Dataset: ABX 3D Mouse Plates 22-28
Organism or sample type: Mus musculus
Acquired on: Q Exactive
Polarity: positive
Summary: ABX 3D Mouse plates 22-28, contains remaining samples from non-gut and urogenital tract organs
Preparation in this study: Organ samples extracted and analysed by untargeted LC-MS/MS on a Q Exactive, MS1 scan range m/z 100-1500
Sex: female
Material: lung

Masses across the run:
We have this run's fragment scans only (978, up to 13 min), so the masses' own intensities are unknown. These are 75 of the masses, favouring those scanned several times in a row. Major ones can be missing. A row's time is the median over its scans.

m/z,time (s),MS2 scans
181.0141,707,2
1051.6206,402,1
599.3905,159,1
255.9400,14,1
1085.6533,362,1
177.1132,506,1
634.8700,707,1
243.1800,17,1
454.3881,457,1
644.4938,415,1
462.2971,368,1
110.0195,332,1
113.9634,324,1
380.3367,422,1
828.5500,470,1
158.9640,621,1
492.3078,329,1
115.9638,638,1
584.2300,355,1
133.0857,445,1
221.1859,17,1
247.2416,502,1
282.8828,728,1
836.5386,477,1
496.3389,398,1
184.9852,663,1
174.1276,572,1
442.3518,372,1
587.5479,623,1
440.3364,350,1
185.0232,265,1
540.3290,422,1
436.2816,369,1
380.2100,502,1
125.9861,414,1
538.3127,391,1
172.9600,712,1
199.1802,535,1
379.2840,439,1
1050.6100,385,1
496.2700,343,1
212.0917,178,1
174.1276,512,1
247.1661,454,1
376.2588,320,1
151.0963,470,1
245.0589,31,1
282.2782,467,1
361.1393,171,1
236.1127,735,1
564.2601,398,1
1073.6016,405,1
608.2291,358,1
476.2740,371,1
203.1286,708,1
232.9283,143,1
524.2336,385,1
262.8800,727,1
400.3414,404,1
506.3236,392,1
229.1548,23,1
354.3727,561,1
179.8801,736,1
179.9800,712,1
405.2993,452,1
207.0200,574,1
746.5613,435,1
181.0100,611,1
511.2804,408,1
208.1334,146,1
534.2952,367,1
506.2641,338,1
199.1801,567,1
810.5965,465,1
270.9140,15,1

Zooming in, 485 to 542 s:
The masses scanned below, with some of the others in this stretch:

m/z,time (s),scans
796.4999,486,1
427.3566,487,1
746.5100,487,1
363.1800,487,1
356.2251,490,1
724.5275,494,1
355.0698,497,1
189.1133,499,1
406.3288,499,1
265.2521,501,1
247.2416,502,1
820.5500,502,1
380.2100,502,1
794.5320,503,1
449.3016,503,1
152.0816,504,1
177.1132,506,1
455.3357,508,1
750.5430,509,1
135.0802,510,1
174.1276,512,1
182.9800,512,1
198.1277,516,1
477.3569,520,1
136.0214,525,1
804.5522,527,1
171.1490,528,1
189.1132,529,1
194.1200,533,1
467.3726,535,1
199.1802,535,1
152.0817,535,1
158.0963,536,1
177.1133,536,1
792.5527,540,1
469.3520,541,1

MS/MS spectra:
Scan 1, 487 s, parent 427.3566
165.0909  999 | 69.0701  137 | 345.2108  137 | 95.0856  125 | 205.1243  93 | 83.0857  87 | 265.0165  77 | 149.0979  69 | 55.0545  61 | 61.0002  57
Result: Ion formula C29H47O2+; adduct and structure open. Estimated probability 1.00. Likely class: Prenol lipids.
Peak assignments: 165.0909: C10H13O2+; 95.0856: C7H11+; 83.0857: C6H11+; 69.0701: C5H9+; 55.0545: C4H7+
Candidates for C29H46O2 [M+H]+, with the chance of each: 0.46 CC(C)=CCCC(C)=CCCC(C)CCCC1(C)CCc2c(C)c(O)c(C)c(C)c2O1; 0.06 CC(C)=CCCC(C)=CCCC(C)=CCCC(C)CCc1c(C)c(O)c(C)c(C)c1O; 0.48 none of these

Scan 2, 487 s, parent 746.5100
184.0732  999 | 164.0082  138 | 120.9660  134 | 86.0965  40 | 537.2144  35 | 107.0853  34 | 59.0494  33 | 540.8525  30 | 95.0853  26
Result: Formula only (level 4): ion C43H73NO7P+; adduct uncertain.
Peak assignments: 184.0732: C5H15NO4P+; 86.0965: C5H12N+

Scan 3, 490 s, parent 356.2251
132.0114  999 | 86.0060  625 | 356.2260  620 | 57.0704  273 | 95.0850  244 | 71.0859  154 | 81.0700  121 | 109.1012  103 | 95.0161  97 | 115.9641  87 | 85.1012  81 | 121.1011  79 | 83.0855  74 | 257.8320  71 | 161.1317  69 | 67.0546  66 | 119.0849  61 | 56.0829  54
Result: Tentative composition C19H34NO3S+. Estimated probability 0.76.
Peak assignments: 356.2260: precursor; 161.1317: C12H17+ loss of C7H17NO3S; 132.0114: C4H6NO2S+; 121.1011: C9H13+; 119.0849: C9H11+; 109.1012: C8H13+; 95.0850: C7H11+; 95.0161: C2H7O2S+; 86.0060: C3H4NS+; 85.1012: C6H13+; 83.0855: C6H11+; 81.0700: C6H9+; 71.0859: C5H11+; 67.0546: C5H7+; 57.0704: C4H9+

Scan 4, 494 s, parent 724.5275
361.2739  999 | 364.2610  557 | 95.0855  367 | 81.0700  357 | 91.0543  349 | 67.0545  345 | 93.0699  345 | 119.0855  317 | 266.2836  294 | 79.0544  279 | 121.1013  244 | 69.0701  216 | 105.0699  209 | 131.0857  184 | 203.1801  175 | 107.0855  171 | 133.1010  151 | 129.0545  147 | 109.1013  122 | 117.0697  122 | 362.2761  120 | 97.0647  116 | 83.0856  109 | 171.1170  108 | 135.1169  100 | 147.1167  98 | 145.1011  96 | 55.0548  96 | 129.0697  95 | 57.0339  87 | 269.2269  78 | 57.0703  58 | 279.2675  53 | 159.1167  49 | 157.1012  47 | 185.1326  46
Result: Ion formula C41H75NO7P+; adduct and structure open. Estimated probability 1.00. Likely class: Glycerophospholipids.
Peak assignments: 364.2610: C18H39NO4P+; 361.2739: C23H37O3+; 279.2675: C19H35O+; 269.2269: C20H29+; 266.2836: C18H36N+; 203.1801: C15H23+; 185.1326: C14H17+; 171.1170: C13H15+; 159.1167: C12H15+; 157.1012: C12H13+; 147.1167: C11H15+; 145.1011: C11H13+; 135.1169: C10H15+; 133.1010: C10H13+; 131.0857: C10H11+; 129.0697: C10H9+; 129.0545: C6H9O3+; 121.1013: C9H13+; 119.0855: C9H11+; 117.0697: C9H9+; 109.1013: C8H13+; 107.0855: C8H11+; 105.0699: C8H9+; 97.0647: C6H9O+; 95.0855: C7H11+; 93.0699: C7H9+; 91.0543: C7H7+; 83.0856: C6H11+; 81.0700: C6H9+; 79.0544: C6H7+; 69.0701: C5H9+; 67.0545: C5H7+; 57.0703: C4H9+; 57.0339: C3H5O+; 55.0548: C4H7+

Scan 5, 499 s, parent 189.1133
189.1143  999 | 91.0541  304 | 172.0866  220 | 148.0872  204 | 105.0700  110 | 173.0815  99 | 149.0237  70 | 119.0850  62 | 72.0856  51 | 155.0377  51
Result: Ion formula C10H13N4+; adduct and structure open. Estimated probability 0.97.
Peak assignments: 189.1143: precursor; 173.0815: C9H9N4+ loss of CH4; 172.0866: C10H10N3+ loss of NH3; 148.0872: C8H10N3+ loss of C2H3N; 105.0700: C8H9+ loss of C2H4N4; 91.0541: C7H7+ loss of C3H6N4

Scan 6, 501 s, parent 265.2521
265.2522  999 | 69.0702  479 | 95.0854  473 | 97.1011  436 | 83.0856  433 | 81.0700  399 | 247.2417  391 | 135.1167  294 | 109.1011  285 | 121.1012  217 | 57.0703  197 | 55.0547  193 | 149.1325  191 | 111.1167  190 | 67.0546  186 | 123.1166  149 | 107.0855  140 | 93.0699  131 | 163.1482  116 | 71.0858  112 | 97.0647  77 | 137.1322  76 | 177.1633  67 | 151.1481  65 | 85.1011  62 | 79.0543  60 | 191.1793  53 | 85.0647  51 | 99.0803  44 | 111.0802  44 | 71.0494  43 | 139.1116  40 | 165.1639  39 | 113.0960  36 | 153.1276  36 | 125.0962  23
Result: Ion formula C18H33O+; adduct and structure open. Estimated probability 1.00.
Peak assignments: 265.2522: precursor; 247.2417: C18H31+ loss of H2O; 191.1793: C14H23+ loss of C4H10O; 177.1633: C13H21+ loss of C5H12O; 165.1639: C12H21+ loss of C6H12O; 163.1482: C12H19+ loss of C6H14O; 153.1276: C10H17O+ loss of C8H16; 151.1481: C11H19+ loss of C7H14O; 149.1325: C11H17+ loss of C7H16O; 139.1116: C9H15O+ loss of C9H18; 137.1322: C10H17+ loss of C8H16O; 135.1167: C10H15+ loss of C8H18O; 125.0962: C8H13O+ loss of C10H20; 123.1166: C9H15+ loss of C9H18O; 121.1012: C9H13+ loss of C9H20O; 113.0960: C7H13O+ loss of C11H20; 111.1167: C8H15+ loss of C10H18O; 111.0802: C7H11O+ loss of C11H22; 109.1011: C8H13+ loss of C10H20O; 107.0855: C8H11+ loss of C10H22O; 99.0803: C6H11O+ loss of C12H22; 97.1011: C7H13+ loss of C11H20O; 97.0647: C6H9O+ loss of C12H24; 95.0854: C7H11+ loss of C11H22O; 93.0699: C7H9+ loss of C11H24O; 85.1011: C6H13+ loss of C12H20O; 85.0647: C5H9O+ loss of C13H24; 83.0856: C6H11+ loss of C12H22O; 81.0700: C6H9+ loss of C12H24O; 79.0543: C6H7+ loss of C12H26O; 71.0858: C5H11+ loss of C13H22O; 71.0494: C4H7O+ loss of C14H26; 69.0702: C5H9+ loss of C13H24O; 67.0546: C5H7+ loss of C13H26O; 57.0703: C4H9+; 55.0547: C4H7+

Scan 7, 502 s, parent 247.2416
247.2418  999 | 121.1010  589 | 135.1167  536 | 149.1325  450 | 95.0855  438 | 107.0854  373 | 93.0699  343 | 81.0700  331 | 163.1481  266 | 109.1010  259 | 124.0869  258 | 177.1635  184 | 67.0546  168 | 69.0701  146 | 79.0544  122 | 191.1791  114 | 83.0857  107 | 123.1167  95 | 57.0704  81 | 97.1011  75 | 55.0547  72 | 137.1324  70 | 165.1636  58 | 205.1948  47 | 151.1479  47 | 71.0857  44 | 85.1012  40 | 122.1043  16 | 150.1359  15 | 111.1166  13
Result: Ion formula C18H31+; adduct and structure open. Estimated probability 1.00.
Peak assignments: 247.2418: precursor; 205.1948: C15H25+ loss of C3H6; 191.1791: C14H23+ loss of C4H8; 177.1635: C13H21+ loss of C5H10; 165.1636: C12H21+ loss of C6H10; 163.1481: C12H19+ loss of C6H12; 151.1479: C11H19+ loss of C7H12; 149.1325: C11H17+ loss of C7H14; 137.1324: C10H17+ loss of C8H14; 135.1167: C10H15+ loss of C8H16; 123.1167: C9H15+ loss of C9H16; 121.1010: C9H13+ loss of C9H18; 109.1010: C8H13+ loss of C10H18; 107.0854: C8H11+ loss of C10H20; 97.1011: C7H13+ loss of C11H18; 95.0855: C7H11+ loss of C11H20; 93.0699: C7H9+ loss of C11H22; 85.1012: C6H13+ loss of C12H18; 83.0857: C6H11+ loss of C12H20; 81.0700: C6H9+ loss of C12H22; 79.0544: C6H7+ loss of C12H24; 71.0857: C5H11+ loss of C13H20; 69.0701: C5H9+ loss of C13H22; 67.0546: C5H7+ loss of C13H24; 57.0704: C4H9+ loss of C14H22; 55.0547: C4H7+ loss of C14H24

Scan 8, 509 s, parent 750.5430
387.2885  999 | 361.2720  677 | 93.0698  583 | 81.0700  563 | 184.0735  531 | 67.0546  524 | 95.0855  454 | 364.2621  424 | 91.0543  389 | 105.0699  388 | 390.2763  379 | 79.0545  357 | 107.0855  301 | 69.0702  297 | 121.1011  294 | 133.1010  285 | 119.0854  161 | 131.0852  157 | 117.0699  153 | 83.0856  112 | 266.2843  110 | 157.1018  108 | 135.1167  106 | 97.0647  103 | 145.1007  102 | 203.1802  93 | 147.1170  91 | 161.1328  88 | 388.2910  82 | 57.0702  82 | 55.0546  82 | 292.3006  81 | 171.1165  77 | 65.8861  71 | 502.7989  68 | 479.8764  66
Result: Ion formula C43H77NO7P+; adduct and structure open. Estimated probability 1.00. Likely class: Glycerophospholipids.
Peak assignments: 390.2763: C20H41NO4P+; 387.2885: C25H39O3+; 361.2720: C23H37O3+; 292.3006: C20H38N+; 266.2843: C18H36N+; 203.1802: C15H23+; 184.0735: C5H15NO4P+; 171.1165: C13H15+; 161.1328: C12H17+; 157.1018: C12H13+; 147.1170: C11H15+; 145.1007: C11H13+; 135.1167: C10H15+; 133.1010: C10H13+; 131.0852: C10H11+; 121.1011: C9H13+; 119.0854: C9H11+; 117.0699: C9H9+; 107.0855: C8H11+; 105.0699: C8H9+; 97.0647: C6H9O+; 95.0855: C7H11+; 93.0698: C7H9+; 91.0543: C7H7+; 83.0856: C6H11+; 81.0700: C6H9+; 79.0545: C6H7+; 69.0702: C5H9+; 67.0546: C5H7+; 57.0702: C4H9+; 55.0546: C4H7+

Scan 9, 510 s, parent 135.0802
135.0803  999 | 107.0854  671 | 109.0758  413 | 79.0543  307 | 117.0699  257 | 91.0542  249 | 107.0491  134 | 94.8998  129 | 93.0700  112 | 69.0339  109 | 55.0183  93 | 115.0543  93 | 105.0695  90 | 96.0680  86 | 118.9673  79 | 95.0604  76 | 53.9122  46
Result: Ion formula C9H11O+; adduct and structure open. Estimated probability 1.00.
Peak assignments: 135.0803: precursor; 117.0699: C9H9+ loss of H2O; 107.0854: C8H11+ loss of CO; 107.0491: C7H7O+ loss of C2H4; 105.0695: C8H9+ loss of CH2O; 93.0700: C7H9+ loss of C2H2O; 91.0542: C7H7+ loss of C2H4O; 79.0543: C6H7+ loss of C3H4O; 69.0339: C4H5O+ loss of C5H6; 55.0183: C3H3O+ loss of C6H8

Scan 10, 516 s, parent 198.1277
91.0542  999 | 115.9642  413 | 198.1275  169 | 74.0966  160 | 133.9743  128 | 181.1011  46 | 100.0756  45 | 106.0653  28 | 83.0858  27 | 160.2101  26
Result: Ion formula C14H16N+; adduct and structure open. Estimated probability 0.97. Likely class: Benzene and substituted derivatives.
Peak assignments: 198.1275: precursor; 181.1011: C14H13+ loss of NH3; 91.0542: C7H7+ loss of C7H9N

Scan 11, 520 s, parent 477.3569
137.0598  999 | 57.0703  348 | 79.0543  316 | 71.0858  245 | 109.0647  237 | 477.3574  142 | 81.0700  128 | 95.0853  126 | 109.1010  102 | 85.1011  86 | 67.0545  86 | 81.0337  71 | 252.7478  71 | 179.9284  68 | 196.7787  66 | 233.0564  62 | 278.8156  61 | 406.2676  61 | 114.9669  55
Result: Level 4: C29H49O5+.
Peak assignments: 477.3574: precursor; 137.0598: C8H9O2+; 109.1010: C8H13+; 109.0647: C7H9O+; 95.0853: C7H11+; 85.1011: C6H13+; 81.0700: C6H9+; 81.0337: C5H5O+; 79.0543: C6H7+; 71.0858: C5H11+; 67.0545: C5H7+; 57.0703: C4H9+

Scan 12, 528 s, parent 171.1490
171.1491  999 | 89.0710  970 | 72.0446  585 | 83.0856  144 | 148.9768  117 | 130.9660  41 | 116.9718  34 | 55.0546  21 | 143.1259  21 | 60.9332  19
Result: C9H19N2O+; most likely C9H18N2O as [M+H]+. No structure assigned. Estimated probability 0.90.
Peak assignments: 171.1491: precursor; 89.0710: C3H9N2O+ loss of C6H10; 83.0856: C6H11+ loss of C3H8N2O; 72.0446: C3H6NO+ loss of C6H13N
Candidates for C9H18N2O [M+H]+, with the chance of each: 0.19 3-Cyclohexyl-1,1-dimethylurea, CN(C)C(=O)NC1CCCCC1; 0.81 none of these

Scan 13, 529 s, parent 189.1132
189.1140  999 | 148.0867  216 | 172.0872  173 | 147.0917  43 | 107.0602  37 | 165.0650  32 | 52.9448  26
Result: Ion formula C10H13N4+; adduct and structure open. Estimated probability 1.00.
Peak assignments: 189.1140: precursor; 172.0872: C10H10N3+ loss of NH3; 148.0867: C8H10N3+ loss of C2H3N; 147.0917: C9H11N2+ loss of CH2N2; 107.0602: C6H7N2+ loss of C4H6N2

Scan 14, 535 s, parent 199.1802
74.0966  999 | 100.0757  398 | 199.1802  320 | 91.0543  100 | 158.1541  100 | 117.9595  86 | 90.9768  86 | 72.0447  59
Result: C11H23N2O+; most likely C11H22N2O as [M+H]+. No structure assigned. Estimated probability 0.82.
Peak assignments: 199.1802: precursor; 158.1541: C9H20NO+ loss of C2H3N; 100.0757: C5H10NO+ loss of C6H13N; 91.0543: C7H7+; 74.0966: C4H12N+ loss of C7H11NO; 72.0447: C3H6NO+ loss of C8H17N
Candidates for C11H22N2O [M+H]+, with the chance of each: 0.36 3-cyclohexyl-1,1-diethylurea, CCN(CC)C(=O)NC1CCCCC1; 0.64 none of these

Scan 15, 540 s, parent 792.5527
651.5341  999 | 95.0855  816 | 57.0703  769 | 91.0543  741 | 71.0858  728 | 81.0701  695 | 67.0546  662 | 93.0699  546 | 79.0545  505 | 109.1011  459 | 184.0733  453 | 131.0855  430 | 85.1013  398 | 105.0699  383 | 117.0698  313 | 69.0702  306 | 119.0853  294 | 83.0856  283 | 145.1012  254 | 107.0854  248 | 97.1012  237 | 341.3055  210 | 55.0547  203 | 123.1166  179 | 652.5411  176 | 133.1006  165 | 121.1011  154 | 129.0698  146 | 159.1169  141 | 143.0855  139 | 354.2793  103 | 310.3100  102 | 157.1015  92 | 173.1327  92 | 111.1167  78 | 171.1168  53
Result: Ion formula C45H79NO8P+; adduct and structure open. Estimated probability 1.00.
Peak assignments: 652.5411: C39H75NO4P+ loss of C6H4O4; 651.5341: C43H71O4+ loss of C2H8NO4P; 354.2793: C24H36NO+; 341.3055: C21H41O3+; 310.3100: C20H40NO+; 184.0733: C5H15NO4P+; 173.1327: C13H17+; 171.1168: C13H15+; 159.1169: C12H15+; 157.1015: C12H13+; 145.1012: C11H13+; 143.0855: C11H11+; 133.1006: C10H13+; 131.0855: C10H11+; 129.0698: C10H9+; 123.1166: C9H15+; 121.1011: C9H13+; 119.0853: C9H11+; 117.0698: C9H9+; 111.1167: C8H15+; 109.1011: C8H13+; 107.0854: C8H11+; 105.0699: C8H9+; 97.1012: C7H13+; 95.0855: C7H11+; 93.0699: C7H9+; 91.0543: C7H7+; 85.1013: C6H13+; 83.0856: C6H11+; 81.0701: C6H9+; 79.0545: C6H7+; 71.0858: C5H11+; 69.0702: C5H9+; 67.0546: C5H7+; 57.0703: C4H9+; 55.0547: C4H7+

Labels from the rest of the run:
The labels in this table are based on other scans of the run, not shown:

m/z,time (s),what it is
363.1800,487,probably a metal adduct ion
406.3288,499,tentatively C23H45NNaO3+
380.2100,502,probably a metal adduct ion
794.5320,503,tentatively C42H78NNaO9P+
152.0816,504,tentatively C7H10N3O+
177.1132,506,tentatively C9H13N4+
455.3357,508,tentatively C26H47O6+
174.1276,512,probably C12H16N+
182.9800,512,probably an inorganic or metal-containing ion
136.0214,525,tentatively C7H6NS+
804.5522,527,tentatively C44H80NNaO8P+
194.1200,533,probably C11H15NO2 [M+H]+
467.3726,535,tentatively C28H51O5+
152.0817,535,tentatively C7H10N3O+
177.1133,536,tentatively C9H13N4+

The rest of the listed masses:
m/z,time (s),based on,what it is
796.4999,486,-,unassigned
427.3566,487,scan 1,C29H47O2+
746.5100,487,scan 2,C43H73NO7P+
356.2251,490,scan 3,tentatively C19H34NO3S+
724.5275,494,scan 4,C41H75NO7P+
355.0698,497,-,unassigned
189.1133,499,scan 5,C10H13N4+
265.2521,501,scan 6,C18H33O+
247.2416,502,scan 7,C18H31+
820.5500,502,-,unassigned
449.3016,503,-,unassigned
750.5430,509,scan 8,C43H77NO7P+
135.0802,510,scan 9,C9H11O+
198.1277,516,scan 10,C14H16N+
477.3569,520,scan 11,C29H49O5+
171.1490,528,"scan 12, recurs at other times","probably C9H18N2O [M+H]+ (perhaps background, or a peak's tail)"
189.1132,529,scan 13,C10H13N4+
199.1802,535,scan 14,probably C11H22N2O [M+H]+
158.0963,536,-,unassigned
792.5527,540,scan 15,C45H79NO8P+
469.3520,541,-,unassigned